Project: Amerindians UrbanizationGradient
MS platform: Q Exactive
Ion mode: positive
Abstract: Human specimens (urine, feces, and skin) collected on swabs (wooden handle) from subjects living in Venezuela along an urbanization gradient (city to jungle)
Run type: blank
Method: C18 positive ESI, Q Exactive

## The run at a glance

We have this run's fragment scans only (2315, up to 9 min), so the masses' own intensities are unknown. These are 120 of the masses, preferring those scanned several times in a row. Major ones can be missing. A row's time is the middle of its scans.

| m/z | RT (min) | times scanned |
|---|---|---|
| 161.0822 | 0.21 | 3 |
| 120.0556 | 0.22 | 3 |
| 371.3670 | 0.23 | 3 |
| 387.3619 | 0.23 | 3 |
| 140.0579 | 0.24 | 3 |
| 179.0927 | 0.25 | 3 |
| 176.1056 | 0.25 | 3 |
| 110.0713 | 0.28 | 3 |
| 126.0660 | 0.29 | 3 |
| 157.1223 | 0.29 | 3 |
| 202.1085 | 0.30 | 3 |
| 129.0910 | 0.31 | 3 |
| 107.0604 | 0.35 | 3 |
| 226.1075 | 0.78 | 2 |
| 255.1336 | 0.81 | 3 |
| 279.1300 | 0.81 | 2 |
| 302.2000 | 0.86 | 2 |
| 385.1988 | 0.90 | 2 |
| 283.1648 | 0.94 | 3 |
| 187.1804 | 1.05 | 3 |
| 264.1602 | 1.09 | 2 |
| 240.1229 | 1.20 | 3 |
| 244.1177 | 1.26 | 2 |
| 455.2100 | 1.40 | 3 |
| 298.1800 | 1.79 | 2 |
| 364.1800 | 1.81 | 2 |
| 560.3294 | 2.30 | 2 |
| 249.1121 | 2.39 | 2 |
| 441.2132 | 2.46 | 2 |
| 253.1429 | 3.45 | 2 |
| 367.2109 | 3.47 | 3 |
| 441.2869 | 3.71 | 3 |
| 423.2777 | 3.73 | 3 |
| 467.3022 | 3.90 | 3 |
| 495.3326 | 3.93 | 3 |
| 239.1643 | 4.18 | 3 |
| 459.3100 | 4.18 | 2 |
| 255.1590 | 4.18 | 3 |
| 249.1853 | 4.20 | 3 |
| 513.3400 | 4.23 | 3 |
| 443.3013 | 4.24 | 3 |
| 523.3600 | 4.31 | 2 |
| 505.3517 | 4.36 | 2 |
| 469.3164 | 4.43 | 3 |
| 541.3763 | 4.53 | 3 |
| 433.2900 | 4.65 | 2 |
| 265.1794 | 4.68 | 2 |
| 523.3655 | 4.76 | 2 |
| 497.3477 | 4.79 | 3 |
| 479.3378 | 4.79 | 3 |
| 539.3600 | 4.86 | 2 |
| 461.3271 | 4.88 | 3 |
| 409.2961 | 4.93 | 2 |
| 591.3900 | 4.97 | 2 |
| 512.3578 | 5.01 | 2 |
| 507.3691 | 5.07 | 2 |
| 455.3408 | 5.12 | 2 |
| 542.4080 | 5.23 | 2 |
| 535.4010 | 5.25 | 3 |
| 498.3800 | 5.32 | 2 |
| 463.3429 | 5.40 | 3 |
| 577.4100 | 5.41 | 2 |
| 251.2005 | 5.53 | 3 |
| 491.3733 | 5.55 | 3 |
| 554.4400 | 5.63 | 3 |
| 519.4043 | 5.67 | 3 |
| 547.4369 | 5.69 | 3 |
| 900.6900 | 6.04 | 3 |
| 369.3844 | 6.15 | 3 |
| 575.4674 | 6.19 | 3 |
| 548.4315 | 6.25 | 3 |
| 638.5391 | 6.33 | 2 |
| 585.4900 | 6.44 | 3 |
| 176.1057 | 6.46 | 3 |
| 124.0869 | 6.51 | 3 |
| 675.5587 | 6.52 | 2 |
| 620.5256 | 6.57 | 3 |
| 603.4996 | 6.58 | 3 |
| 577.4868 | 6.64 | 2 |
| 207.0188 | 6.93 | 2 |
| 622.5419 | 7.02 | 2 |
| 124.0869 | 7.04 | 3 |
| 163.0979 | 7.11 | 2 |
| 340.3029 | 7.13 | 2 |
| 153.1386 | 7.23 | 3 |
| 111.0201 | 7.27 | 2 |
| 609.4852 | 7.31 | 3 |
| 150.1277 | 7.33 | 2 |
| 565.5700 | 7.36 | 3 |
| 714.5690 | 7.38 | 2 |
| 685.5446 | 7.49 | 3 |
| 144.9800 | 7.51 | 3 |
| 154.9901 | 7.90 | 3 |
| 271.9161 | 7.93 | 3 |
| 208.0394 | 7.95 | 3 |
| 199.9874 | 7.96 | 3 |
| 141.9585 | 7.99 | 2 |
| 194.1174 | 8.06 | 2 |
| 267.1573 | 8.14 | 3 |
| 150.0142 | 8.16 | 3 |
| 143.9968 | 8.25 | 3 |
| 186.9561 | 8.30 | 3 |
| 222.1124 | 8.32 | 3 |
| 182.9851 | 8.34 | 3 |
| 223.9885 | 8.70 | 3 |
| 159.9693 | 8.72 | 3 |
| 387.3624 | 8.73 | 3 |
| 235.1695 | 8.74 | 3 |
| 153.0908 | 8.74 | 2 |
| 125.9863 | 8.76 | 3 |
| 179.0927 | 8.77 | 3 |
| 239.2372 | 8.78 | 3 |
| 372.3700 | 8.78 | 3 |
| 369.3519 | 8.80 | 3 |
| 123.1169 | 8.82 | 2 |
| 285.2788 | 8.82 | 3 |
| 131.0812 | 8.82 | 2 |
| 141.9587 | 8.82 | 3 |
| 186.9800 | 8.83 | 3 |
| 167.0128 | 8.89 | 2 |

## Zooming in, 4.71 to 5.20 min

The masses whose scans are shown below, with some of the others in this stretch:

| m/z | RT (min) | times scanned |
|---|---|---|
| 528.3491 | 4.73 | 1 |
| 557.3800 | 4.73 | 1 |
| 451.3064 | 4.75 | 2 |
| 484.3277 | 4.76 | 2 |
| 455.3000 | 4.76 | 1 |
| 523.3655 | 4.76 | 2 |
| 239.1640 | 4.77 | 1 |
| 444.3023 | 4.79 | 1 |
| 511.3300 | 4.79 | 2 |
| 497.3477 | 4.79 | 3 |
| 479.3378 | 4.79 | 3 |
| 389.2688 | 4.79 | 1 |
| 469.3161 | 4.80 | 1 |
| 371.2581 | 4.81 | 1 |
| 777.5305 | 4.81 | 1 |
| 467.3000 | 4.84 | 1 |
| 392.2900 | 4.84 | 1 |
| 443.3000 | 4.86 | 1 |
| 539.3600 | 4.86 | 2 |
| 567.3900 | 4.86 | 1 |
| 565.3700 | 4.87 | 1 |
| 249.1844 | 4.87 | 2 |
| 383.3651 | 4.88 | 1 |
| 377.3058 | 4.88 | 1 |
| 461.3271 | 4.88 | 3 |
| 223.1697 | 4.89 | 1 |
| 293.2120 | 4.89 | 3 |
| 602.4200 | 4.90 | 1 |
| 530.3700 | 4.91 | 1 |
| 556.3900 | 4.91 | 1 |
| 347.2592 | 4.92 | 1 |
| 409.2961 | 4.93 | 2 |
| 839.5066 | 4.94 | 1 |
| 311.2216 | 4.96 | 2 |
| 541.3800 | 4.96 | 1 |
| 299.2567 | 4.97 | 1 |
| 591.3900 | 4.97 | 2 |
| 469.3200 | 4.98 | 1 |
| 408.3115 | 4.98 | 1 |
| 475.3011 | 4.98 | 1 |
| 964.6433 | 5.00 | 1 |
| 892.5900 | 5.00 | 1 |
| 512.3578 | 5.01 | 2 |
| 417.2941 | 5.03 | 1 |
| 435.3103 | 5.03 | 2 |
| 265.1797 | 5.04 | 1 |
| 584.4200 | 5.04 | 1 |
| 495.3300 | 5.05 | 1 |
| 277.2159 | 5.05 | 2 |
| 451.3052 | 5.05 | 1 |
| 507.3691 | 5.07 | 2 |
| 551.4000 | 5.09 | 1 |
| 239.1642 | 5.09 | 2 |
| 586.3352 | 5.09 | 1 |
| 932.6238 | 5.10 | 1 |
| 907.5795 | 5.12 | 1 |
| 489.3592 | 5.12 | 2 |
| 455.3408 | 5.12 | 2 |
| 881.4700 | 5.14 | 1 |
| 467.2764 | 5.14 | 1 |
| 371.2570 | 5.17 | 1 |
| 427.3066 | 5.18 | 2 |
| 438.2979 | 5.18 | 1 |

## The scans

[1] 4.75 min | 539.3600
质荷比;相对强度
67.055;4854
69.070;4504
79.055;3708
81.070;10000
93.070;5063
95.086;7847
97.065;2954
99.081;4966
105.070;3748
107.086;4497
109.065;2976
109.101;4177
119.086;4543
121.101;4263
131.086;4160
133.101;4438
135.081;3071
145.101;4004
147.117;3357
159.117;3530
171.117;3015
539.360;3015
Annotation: Ion formula C30H51O8+; adduct and structure open. Another ion of the same compound would help confirm this.
Peak assignments:
- 539.360: C30H51O8+ (precursor)
- 171.117: C13H15+
- 159.117: C12H15+
- 147.117: C11H15+
- 145.101: C11H13+
- 135.081: C9H11O+
- 131.086: C10H11+
- 119.086: C9H11+
- 109.101: C8H13+
- 109.065: C7H9O+
- 107.086: C8H11+
- 105.070: C8H9+
- 99.081: C6H11O+
- 97.065: C6H9O+
- 95.086: C7H11+
- 93.070: C7H9+
- 81.070: C6H9+
- 79.055: C6H7+
- 69.070: C5H9+
- 67.055: C5H7+

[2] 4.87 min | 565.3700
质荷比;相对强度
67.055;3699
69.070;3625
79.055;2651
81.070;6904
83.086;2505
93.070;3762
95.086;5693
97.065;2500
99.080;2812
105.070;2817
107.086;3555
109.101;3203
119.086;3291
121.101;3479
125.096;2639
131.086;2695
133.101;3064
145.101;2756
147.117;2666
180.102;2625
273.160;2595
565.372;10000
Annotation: Low-mass fragments fit 147.117 C11H15+, 145.101 C11H13+, 131.086 C10H11+, 119.086 C9H11+, 109.101 C8H13+, 107.086 C8H11+, 105.070 C8H9+, 95.086 C7H11+, 93.070 C7H9+, 83.086 C6H11+, 81.070 C6H9+, 79.055 C6H7+, 69.070 C5H9+, 67.055 C5H7+. Candidate ion formulas, none certain: C27H53N2O10+, score 0.12.

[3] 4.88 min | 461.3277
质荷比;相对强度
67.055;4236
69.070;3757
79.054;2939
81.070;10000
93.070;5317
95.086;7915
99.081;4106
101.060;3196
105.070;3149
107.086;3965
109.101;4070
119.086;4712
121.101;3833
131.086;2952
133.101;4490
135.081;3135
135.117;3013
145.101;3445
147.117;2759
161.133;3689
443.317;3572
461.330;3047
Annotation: Ion formula C28H45O5+; adduct and structure open. A better scan would help confirm this.
Peak assignments:
- 461.330: C28H45O5+ (precursor)
- 443.317: C28H43O4+ loss of H2O
- 161.133: C12H17+
- 147.117: C11H15+
- 145.101: C11H13+
- 135.117: C10H15+
- 135.081: C9H11O+
- 131.086: C10H11+
- 119.086: C9H11+
- 109.101: C8H13+
- 107.086: C8H11+
- 105.070: C8H9+
- 101.060: C5H9O2+
- 99.081: C6H11O+
- 95.086: C7H11+
- 93.070: C7H9+
- 81.070: C6H9+
- 79.054: C6H7+
- 69.070: C5H9+
- 67.055: C5H7+

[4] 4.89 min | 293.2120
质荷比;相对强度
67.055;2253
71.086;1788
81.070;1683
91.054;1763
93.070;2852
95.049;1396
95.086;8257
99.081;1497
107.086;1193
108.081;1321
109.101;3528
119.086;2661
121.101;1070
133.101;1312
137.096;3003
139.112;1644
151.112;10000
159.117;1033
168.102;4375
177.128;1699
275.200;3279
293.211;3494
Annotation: Ion formula C18H29O3+; adduct and structure open.
Peak assignments:
- 293.211: C18H29O3+ (precursor)
- 275.200: C18H27O2+ loss of H2O
- 177.128: C12H17O+
- 159.117: C12H15+
- 151.112: C10H15O+
- 139.112: C9H15O+
- 137.096: C9H13O+
- 119.086: C9H11+
- 109.101: C8H13+
- 107.086: C8H11+
- 99.081: C6H11O+
- 95.086: C7H11+
- 95.049: C6H7O+
- 93.070: C7H9+
- 91.054: C7H7+
- 81.070: C6H9+
- 71.086: C5H11+
- 67.055: C5H7+

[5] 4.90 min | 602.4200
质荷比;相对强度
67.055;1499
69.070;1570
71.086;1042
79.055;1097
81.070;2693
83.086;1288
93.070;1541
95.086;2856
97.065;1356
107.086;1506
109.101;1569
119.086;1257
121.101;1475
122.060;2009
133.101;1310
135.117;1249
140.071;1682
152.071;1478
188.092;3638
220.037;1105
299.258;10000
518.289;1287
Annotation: Low-mass fragments fit 135.117 C10H15+, 119.086 C9H11+, 109.101 C8H13+, 107.086 C8H11+, 95.086 C7H11+, 93.070 C7H9+, 83.086 C6H11+, 81.070 C6H9+, 79.055 C6H7+, 71.086 C5H11+, 69.070 C5H9+, 67.055 C5H7+. Candidate ion formulas, none certain: C39H56NO4+, score 0.29.

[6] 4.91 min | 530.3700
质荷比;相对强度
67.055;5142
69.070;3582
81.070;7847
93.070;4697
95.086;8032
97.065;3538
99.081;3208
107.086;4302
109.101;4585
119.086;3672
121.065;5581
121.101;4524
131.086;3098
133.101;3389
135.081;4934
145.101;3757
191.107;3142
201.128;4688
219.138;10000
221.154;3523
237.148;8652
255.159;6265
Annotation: Tentative composition C28H52NO8+. Another ion of the same compound would help confirm this.
Peak assignments:
- 255.159: C14H23O4+
- 237.148: C14H21O3+
- 221.154: C14H21O2+
- 219.138: C14H19O2+
- 201.128: C14H17O+
- 191.107: C12H15O2+
- 145.101: C11H13+
- 135.081: C9H11O+
- 131.086: C10H11+
- 121.065: C8H9O+
- 119.086: C9H11+
- 109.101: C8H13+
- 107.086: C8H11+
- 99.081: C6H11O+
- 97.065: C6H9O+
- 95.086: C7H11+
- 93.070: C7H9+
- 81.070: C6H9+
- 69.070: C5H9+
- 67.055: C5H7+

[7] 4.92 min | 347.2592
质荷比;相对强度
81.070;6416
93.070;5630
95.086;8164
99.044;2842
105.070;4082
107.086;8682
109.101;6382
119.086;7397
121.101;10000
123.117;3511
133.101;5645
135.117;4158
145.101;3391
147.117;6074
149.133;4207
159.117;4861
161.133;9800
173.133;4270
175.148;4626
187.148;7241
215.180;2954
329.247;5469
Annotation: Ion formula C22H35O3+; adduct and structure open.
Peak assignments:
- 329.247: C22H33O2+ loss of H2O
- 215.180: C16H23+
- 187.148: C14H19+
- 175.148: C13H19+
- 173.133: C13H17+
- 161.133: C12H17+
- 159.117: C12H15+
- 149.133: C11H17+
- 147.117: C11H15+
- 145.101: C11H13+
- 135.117: C10H15+
- 123.117: C9H15+
- 119.086: C9H11+
- 109.101: C8H13+
- 107.086: C8H11+
- 105.070: C8H9+
- 99.044: C5H7O2+
- 95.086: C7H11+
- 93.070: C7H9+
- 81.070: C6H9+

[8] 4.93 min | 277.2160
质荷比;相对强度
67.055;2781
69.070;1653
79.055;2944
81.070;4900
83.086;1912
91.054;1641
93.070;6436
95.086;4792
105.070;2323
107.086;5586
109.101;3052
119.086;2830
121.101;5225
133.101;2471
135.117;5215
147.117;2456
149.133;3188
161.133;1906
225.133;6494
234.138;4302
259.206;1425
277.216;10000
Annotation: Ion formula C18H29O2+; adduct and structure open.
Peak assignments:
- 277.216: C18H29O2+ (precursor)
- 259.206: C18H27O+ loss of H2O
- 161.133: C12H17+
- 149.133: C11H17+
- 147.117: C11H15+
- 135.117: C10H15+
- 119.086: C9H11+
- 109.101: C8H13+
- 107.086: C8H11+
- 105.070: C8H9+
- 95.086: C7H11+
- 93.070: C7H9+
- 91.054: C7H7+
- 83.086: C6H11+
- 81.070: C6H9+
- 79.055: C6H7+
- 69.070: C5H9+
- 67.055: C5H7+

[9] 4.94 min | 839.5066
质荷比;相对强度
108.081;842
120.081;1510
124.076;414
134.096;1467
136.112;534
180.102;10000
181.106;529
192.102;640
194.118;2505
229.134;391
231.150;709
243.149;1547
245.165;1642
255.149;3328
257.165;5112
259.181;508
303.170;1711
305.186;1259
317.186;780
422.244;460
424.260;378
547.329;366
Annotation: Low-mass fragments fit 136.112 C9H14N+, 134.096 C9H12N+, 120.081 C8H10N+, 108.081 C7H10N+. Possible markers: 120.081 (phenylalanine immonium).

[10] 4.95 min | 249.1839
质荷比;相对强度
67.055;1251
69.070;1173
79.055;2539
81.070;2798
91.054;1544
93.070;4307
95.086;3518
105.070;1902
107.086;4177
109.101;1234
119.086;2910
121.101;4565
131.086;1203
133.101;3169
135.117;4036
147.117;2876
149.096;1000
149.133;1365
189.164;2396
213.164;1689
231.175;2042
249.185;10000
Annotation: Ion formula C16H25O2+; adduct and structure open.
Peak assignments:
- 249.185: C16H25O2+ (precursor)
- 231.175: C16H23O+ loss of H2O
- 213.164: C16H21+ loss of 2 H2O
- 189.164: C14H21+ loss of C2H4O2
- 149.133: C11H17+
- 149.096: C10H13O+
- 147.117: C11H15+
- 135.117: C10H15+
- 131.086: C10H11+
- 119.086: C9H11+
- 109.101: C8H13+
- 107.086: C8H11+
- 105.070: C8H9+
- 95.086: C7H11+
- 93.070: C7H9+
- 91.054: C7H7+
- 81.070: C6H9+
- 79.055: C6H7+
- 69.070: C5H9+
- 67.055: C5H7+

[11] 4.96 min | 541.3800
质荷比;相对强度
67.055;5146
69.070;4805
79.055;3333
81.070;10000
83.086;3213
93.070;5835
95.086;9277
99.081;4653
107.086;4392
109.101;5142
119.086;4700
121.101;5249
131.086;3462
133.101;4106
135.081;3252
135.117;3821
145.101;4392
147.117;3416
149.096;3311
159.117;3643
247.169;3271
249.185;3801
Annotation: Low-mass fragments fit 159.117 C12H15+, 147.117 C11H15+, 145.101 C11H13+, 135.117 C10H15+, 131.086 C10H11+, 119.086 C9H11+, 109.101 C8H13+, 107.086 C8H11+, 95.086 C7H11+, 93.070 C7H9+, 83.086 C6H11+, 81.070 C6H9+, 79.055 C6H7+, 69.070 C5H9+, 67.055 C5H7+. Candidate ion formulas, none certain: C34H54O3P+, score 0.08.

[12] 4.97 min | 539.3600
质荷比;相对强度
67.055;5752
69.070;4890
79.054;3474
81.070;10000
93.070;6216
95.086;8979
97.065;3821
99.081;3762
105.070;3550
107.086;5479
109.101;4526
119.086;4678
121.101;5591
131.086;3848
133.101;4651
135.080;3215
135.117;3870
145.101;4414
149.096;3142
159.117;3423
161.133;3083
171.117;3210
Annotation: Tentative composition C30H51O8+. A better scan would help confirm this.
Peak assignments:
- 171.117: C13H15+
- 161.133: C12H17+
- 159.117: C12H15+
- 149.096: C10H13O+
- 145.101: C11H13+
- 135.117: C10H15+
- 135.080: C9H11O+
- 131.086: C10H11+
- 119.086: C9H11+
- 109.101: C8H13+
- 107.086: C8H11+
- 105.070: C8H9+
- 99.081: C6H11O+
- 97.065: C6H9O+
- 95.086: C7H11+
- 93.070: C7H9+
- 81.070: C6H9+
- 79.054: C6H7+
- 69.070: C5H9+
- 67.055: C5H7+

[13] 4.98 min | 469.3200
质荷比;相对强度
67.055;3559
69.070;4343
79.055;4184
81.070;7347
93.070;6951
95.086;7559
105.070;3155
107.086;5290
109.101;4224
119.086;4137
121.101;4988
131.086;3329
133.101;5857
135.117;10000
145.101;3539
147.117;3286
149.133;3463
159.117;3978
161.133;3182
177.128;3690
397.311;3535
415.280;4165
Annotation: Low-mass fragments fit 161.133 C12H17+, 159.117 C12H15+, 149.133 C11H17+, 147.117 C11H15+, 145.101 C11H13+, 135.117 C10H15+, 131.086 C10H11+, 119.086 C9H11+, 109.101 C8H13+, 107.086 C8H11+, 105.070 C8H9+, 95.086 C7H11+, 93.070 C7H9+, 81.070 C6H9+, 79.055 C6H7+, 69.070 C5H9+, 67.055 C5H7+.

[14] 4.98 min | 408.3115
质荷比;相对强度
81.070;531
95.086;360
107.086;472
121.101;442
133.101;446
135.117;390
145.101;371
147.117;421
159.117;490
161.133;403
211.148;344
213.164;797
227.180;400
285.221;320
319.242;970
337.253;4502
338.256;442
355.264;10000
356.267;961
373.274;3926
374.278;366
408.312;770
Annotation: [M+NH4]+ of C24H38O4; a weak lead is 7alpha-hydroxy-3-oxo-5beta-cholan-24-oate, CC(CCC(=O)O)C1CCC2C3C(O)CC4CC(=O)CCC4(C)C3CCC12C or something close to it. Class: Steroids and steroid derivatives.
Peak assignments:
- 408.312: C24H42NO4+ (precursor)
- 373.274: C24H37O3+ loss of H2O + NH3
- 355.264: C24H35O2+ loss of 2 H2O + NH3
- 337.253: C24H33O+
- 319.242: C24H31+
- 213.164: C16H21+
- 161.133: C12H17+
- 159.117: C12H15+
- 147.117: C11H15+
- 107.086: C8H11+
- 81.070: C6H9+

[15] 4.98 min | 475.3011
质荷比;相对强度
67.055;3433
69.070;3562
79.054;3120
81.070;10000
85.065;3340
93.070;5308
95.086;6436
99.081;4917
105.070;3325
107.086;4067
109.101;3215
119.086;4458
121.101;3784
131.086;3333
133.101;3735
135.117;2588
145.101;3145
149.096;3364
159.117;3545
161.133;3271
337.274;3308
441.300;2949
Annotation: Low-mass fragments fit 161.133 C12H17+, 159.117 C12H15+, 145.101 C11H13+, 135.117 C10H15+, 131.086 C10H11+, 119.086 C9H11+, 109.101 C8H13+, 107.086 C8H11+, 105.070 C8H9+, 95.086 C7H11+, 93.070 C7H9+, 81.070 C6H9+, 79.054 C6H7+, 69.070 C5H9+, 67.055 C5H7+. Candidate ion formulas, none certain: C23H43N2O8+, score 0.14.

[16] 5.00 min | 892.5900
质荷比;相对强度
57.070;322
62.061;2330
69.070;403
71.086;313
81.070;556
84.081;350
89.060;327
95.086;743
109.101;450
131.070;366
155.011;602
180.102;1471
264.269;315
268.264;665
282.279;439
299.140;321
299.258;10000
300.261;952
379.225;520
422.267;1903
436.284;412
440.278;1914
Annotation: Low-mass fragments fit 95.086 C7H11+, 81.070 C6H9+, 62.061 C2H8NO+.

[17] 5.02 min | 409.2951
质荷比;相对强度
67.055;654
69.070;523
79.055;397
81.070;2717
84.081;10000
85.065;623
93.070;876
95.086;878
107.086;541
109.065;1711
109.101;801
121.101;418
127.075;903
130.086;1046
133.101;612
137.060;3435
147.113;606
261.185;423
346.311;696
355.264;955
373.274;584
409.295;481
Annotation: Low-mass fragments fit 109.101 C8H13+, 107.086 C8H11+, 95.086 C7H11+, 93.070 C7H9+, 84.081 C5H10N+, 81.070 C6H9+, 69.070 C5H9+, 67.055 C5H7+. Possible markers: 84.081 (lysine or pipecolate immonium).

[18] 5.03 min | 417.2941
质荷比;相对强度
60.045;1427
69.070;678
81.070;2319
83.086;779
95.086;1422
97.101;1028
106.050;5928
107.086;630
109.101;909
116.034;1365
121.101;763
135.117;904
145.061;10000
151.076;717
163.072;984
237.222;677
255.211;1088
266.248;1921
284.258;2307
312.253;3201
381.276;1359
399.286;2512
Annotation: Likely formula C21H40N2O6 ([M+H]+, ion C21H41N2O6+). Class: Carboxylic acids and derivatives.
Structure candidates for C21H40N2O6 [M+H]+, most likely first:
- CCCCCCCCCCCCCC(O)CC(=O)NCC(=O)NC(CO)C(=O)O (in silico) (15%)
- CC(C)CCCCCCCCCCC(O)CC(=O)NCC(=O)NC(CO)C(=O)O (in silico) (6%)
- something else (79%)
Peak assignments:
- 399.286: C21H39N2O5+ loss of H2O
- 381.276: C21H37N2O4+ loss of 2 H2O
- 312.253: C18H34NO3+
- 284.258: C17H34NO2+
- 266.248: C17H32NO+
- 255.211: C19H27+
- 237.222: C16H29O+
- 163.072: C5H11N2O4+
- 151.076: C9H11O2+
- 145.061: C5H9N2O3+
- 135.117: C10H15+
- 116.034: C4H6NO3+
- 109.101: C8H13+
- 107.086: C8H11+
- 106.050: C3H8NO3+
- 97.101: C7H13+
- 95.086: C7H11+
- 83.086: C6H11+
- 81.070: C6H9+
- 69.070: C5H9+
- 60.045: C2H6NO+

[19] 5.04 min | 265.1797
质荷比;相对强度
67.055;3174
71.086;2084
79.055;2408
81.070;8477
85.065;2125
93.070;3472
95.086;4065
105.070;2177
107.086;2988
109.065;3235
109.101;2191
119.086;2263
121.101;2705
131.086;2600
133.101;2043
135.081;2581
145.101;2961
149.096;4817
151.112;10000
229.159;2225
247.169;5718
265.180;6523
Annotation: Ion formula C16H25O3+; adduct and structure open.
Peak assignments:
- 265.180: C16H25O3+ (precursor)
- 247.169: C16H23O2+ loss of H2O
- 229.159: C16H21O+ loss of 2 H2O
- 151.112: C10H15O+
- 149.096: C10H13O+
- 145.101: C11H13+
- 135.081: C9H11O+
- 131.086: C10H11+
- 119.086: C9H11+
- 109.101: C8H13+
- 109.065: C7H9O+
- 107.086: C8H11+
- 105.070: C8H9+
- 95.086: C7H11+
- 93.070: C7H9+
- 85.065: C5H9O+
- 81.070: C6H9+
- 79.055: C6H7+
- 71.086: C5H11+
- 67.055: C5H7+

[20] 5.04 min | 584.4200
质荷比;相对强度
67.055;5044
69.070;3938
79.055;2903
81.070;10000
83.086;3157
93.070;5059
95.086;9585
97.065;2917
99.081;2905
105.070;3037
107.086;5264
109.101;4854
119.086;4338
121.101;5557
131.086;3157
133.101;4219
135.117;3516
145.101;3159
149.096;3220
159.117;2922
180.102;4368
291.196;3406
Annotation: Low-mass fragments fit 159.117 C12H15+, 145.101 C11H13+, 135.117 C10H15+, 131.086 C10H11+, 119.086 C9H11+, 109.101 C8H13+, 107.086 C8H11+, 105.070 C8H9+, 95.086 C7H11+, 93.070 C7H9+, 83.086 C6H11+, 81.070 C6H9+, 79.055 C6H7+, 69.070 C5H9+, 67.055 C5H7+.

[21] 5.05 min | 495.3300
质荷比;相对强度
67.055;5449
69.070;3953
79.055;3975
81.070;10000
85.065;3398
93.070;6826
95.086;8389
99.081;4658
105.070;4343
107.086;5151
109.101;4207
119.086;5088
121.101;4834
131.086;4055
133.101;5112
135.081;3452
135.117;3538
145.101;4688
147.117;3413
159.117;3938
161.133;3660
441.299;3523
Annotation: Level 3: related to the [M+H]+ ion of carbenoxolone, CC1(C(=O)O)CCC2(C)CCC3(C)C(=CC(=O)C4C5(C)CCC(OC(=O)CCC(=O)O)C(C)(C)C5CCC43C)C2C1, with -C6H4 (-76.0313 Da). That gives C28H46O7 ([M+H]+). The scaffold is a hypothesis.
Peak assignments:
- 161.133: C12H17+
- 159.117: C12H15+
- 147.117: C11H15+
- 145.101: C11H13+
- 135.117: C10H15+
- 135.081: C9H11O+
- 131.086: C10H11+
- 119.086: C9H11+
- 109.101: C8H13+
- 107.086: C8H11+
- 105.070: C8H9+
- 99.081: C6H11O+
- 95.086: C7H11+
- 93.070: C7H9+
- 85.065: C5H9O+
- 81.070: C6H9+
- 79.055: C6H7+
- 69.070: C5H9+
- 67.055: C5H7+

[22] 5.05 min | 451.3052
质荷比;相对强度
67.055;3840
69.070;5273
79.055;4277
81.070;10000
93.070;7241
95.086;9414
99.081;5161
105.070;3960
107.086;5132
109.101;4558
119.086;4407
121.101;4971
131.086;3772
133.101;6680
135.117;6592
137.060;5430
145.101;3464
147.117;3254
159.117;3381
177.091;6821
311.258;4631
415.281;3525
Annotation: Ion formula C26H43O6+; adduct and structure open.
Peak assignments:
- 311.258: C19H35O3+
- 177.091: C11H13O2+
- 159.117: C12H15+
- 147.117: C11H15+
- 145.101: C11H13+
- 137.060: C8H9O2+
- 135.117: C10H15+
- 131.086: C10H11+
- 119.086: C9H11+
- 109.101: C8H13+
- 107.086: C8H11+
- 105.070: C8H9+
- 99.081: C6H11O+
- 95.086: C7H11+
- 93.070: C7H9+
- 81.070: C6H9+
- 79.055: C6H7+
- 69.070: C5H9+
- 67.055: C5H7+

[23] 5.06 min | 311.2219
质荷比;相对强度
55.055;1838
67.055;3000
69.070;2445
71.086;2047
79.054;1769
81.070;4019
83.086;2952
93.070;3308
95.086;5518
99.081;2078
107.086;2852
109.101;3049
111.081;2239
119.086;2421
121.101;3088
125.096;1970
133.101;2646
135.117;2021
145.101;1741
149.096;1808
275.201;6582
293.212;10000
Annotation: Ion formula C18H31O4+; adduct and structure open.
Peak assignments:
- 293.212: C18H29O3+ loss of H2O
- 275.201: C18H27O2+ loss of 2 H2O
- 149.096: C10H13O+
- 145.101: C11H13+
- 135.117: C10H15+
- 125.096: C8H13O+
- 119.086: C9H11+
- 111.081: C7H11O+
- 109.101: C8H13+
- 107.086: C8H11+
- 99.081: C6H11O+
- 95.086: C7H11+
- 93.070: C7H9+
- 83.086: C6H11+
- 81.070: C6H9+
- 79.054: C6H7+
- 71.086: C5H11+
- 69.070: C5H9+
- 67.055: C5H7+
- 55.055: C4H7+

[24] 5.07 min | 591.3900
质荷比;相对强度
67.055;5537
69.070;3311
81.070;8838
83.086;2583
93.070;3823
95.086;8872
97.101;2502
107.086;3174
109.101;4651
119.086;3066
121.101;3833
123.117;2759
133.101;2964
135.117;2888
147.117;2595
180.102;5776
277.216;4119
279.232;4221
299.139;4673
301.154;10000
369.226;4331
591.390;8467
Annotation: Low-mass fragments fit 147.117 C11H15+, 135.117 C10H15+, 123.117 C9H15+, 119.086 C9H11+, 109.101 C8H13+, 107.086 C8H11+, 97.101 C7H13+, 95.086 C7H11+, 93.070 C7H9+, 83.086 C6H11+, 81.070 C6H9+, 69.070 C5H9+, 67.055 C5H7+.

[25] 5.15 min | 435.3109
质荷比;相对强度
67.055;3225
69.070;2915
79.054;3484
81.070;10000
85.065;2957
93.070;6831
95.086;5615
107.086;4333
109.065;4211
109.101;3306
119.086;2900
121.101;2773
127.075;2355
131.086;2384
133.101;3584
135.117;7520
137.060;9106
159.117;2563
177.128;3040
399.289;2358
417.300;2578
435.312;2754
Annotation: Tentative composition C26H43O5+.
Peak assignments:
- 435.312: C26H43O5+ (precursor)
- 417.300: C26H41O4+ loss of H2O
- 399.289: C26H39O3+ loss of 2 H2O
- 177.128: C12H17O+
- 159.117: C12H15+
- 137.060: C8H9O2+
- 135.117: C10H15+
- 131.086: C10H11+
- 127.075: C7H11O2+
- 119.086: C9H11+
- 109.101: C8H13+
- 109.065: C7H9O+
- 107.086: C8H11+
- 95.086: C7H11+
- 93.070: C7H9+
- 85.065: C5H9O+
- 81.070: C6H9+
- 79.054: C6H7+
- 69.070: C5H9+
- 67.055: C5H7+

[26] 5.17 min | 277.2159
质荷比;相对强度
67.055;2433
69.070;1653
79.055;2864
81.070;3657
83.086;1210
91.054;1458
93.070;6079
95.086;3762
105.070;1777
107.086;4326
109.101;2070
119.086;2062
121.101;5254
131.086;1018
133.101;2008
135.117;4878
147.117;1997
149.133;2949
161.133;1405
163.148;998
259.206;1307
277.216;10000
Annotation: Ion formula C18H29O2+; adduct and structure open.
Peak assignments:
- 277.216: C18H29O2+ (precursor)
- 259.206: C18H27O+ loss of H2O
- 163.148: C12H19+
- 161.133: C12H17+
- 149.133: C11H17+
- 147.117: C11H15+
- 135.117: C10H15+
- 131.086: C10H11+
- 119.086: C9H11+
- 109.101: C8H13+
- 107.086: C8H11+
- 105.070: C8H9+
- 95.086: C7H11+
- 93.070: C7H9+
- 91.054: C7H7+
- 83.086: C6H11+
- 81.070: C6H9+
- 79.055: C6H7+
- 69.070: C5H9+
- 67.055: C5H7+

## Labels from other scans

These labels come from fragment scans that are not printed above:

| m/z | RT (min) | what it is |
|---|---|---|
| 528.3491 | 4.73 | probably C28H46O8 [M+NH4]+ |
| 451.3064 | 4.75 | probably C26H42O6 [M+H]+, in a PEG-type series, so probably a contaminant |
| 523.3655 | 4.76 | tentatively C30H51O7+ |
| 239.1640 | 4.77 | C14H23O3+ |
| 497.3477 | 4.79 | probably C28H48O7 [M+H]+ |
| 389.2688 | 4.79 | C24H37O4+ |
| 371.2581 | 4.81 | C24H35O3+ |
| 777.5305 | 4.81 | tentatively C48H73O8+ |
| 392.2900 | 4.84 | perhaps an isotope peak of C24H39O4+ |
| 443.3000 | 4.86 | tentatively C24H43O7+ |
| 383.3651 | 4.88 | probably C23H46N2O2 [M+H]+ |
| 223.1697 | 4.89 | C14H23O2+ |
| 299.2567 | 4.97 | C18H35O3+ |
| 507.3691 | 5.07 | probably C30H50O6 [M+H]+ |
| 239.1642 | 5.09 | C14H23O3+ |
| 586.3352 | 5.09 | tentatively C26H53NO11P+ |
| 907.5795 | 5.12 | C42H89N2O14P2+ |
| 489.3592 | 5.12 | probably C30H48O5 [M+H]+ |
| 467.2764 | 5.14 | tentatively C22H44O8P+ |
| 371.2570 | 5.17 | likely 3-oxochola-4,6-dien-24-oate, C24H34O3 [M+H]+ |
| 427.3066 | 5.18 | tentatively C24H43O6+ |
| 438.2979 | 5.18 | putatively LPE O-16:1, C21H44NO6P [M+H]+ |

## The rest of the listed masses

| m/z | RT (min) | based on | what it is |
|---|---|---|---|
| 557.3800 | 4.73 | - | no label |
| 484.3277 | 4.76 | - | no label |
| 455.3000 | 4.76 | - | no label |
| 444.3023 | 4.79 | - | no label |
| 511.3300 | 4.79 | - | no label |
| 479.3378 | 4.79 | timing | probably [M+H-H2O]+ of the molecule that gives 497.3477 (C28H48O7) |
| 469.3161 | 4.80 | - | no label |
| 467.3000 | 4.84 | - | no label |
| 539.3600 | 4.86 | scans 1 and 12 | probably C30H51O8+, in a PEG-type series, so probably a contaminant |
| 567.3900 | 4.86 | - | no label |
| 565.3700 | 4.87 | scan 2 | no label |
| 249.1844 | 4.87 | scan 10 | C16H25O2+ |
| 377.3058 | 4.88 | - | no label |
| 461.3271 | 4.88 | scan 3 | probably C28H45O5+ |
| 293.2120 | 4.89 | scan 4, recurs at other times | C18H29O3+ (perhaps background, or a peak's tail) |
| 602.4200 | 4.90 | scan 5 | no label |
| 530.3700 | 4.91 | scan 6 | tentatively C28H52NO8+ |
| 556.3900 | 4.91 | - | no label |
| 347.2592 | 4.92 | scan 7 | C22H35O3+ |
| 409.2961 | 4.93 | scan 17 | no label |
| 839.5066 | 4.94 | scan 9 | no label |
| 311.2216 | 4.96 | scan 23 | C18H31O4+ |
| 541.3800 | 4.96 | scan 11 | no label |
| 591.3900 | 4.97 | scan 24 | no label |
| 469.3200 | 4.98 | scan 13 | no label |
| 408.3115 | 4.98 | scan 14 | tentatively 7alpha-hydroxy-3-oxo-5beta-cholan-24-oate or an isomer, C24H38O4 [M+NH4]+ |
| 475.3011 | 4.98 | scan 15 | no label |
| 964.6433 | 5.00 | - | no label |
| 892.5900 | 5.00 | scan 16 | no label |
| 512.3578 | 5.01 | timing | probably [M+NH4]+ of the molecule that gives 495.3300 (C28H46O7), in a PEG-type series, so probably a contaminant |
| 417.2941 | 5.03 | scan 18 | probably C21H40N2O6 [M+H]+ |
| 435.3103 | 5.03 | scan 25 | tentatively C26H43O5+ |
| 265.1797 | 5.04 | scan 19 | C16H25O3+ |
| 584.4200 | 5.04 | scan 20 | no label |
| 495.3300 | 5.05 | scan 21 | probably C28H46O7 [M+H]+, in a PEG-type series, so probably a contaminant |
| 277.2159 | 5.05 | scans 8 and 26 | C18H29O2+ |
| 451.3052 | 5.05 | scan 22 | C26H43O6+ |
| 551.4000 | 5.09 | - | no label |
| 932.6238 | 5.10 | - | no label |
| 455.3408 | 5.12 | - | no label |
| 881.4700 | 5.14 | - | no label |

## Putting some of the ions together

- At 4.79 min, 2 masses probably come from one molecule, C28H48O7: 497.3477 [M+H]+ and 479.3378 [M+H-H2O]+.
- At 5.05 min, 2 masses probably come from one molecule, C28H46O7, in a PEG-type series, so probably a contaminant: 495.3300 [M+H]+ and 512.3578 [M+NH4]+.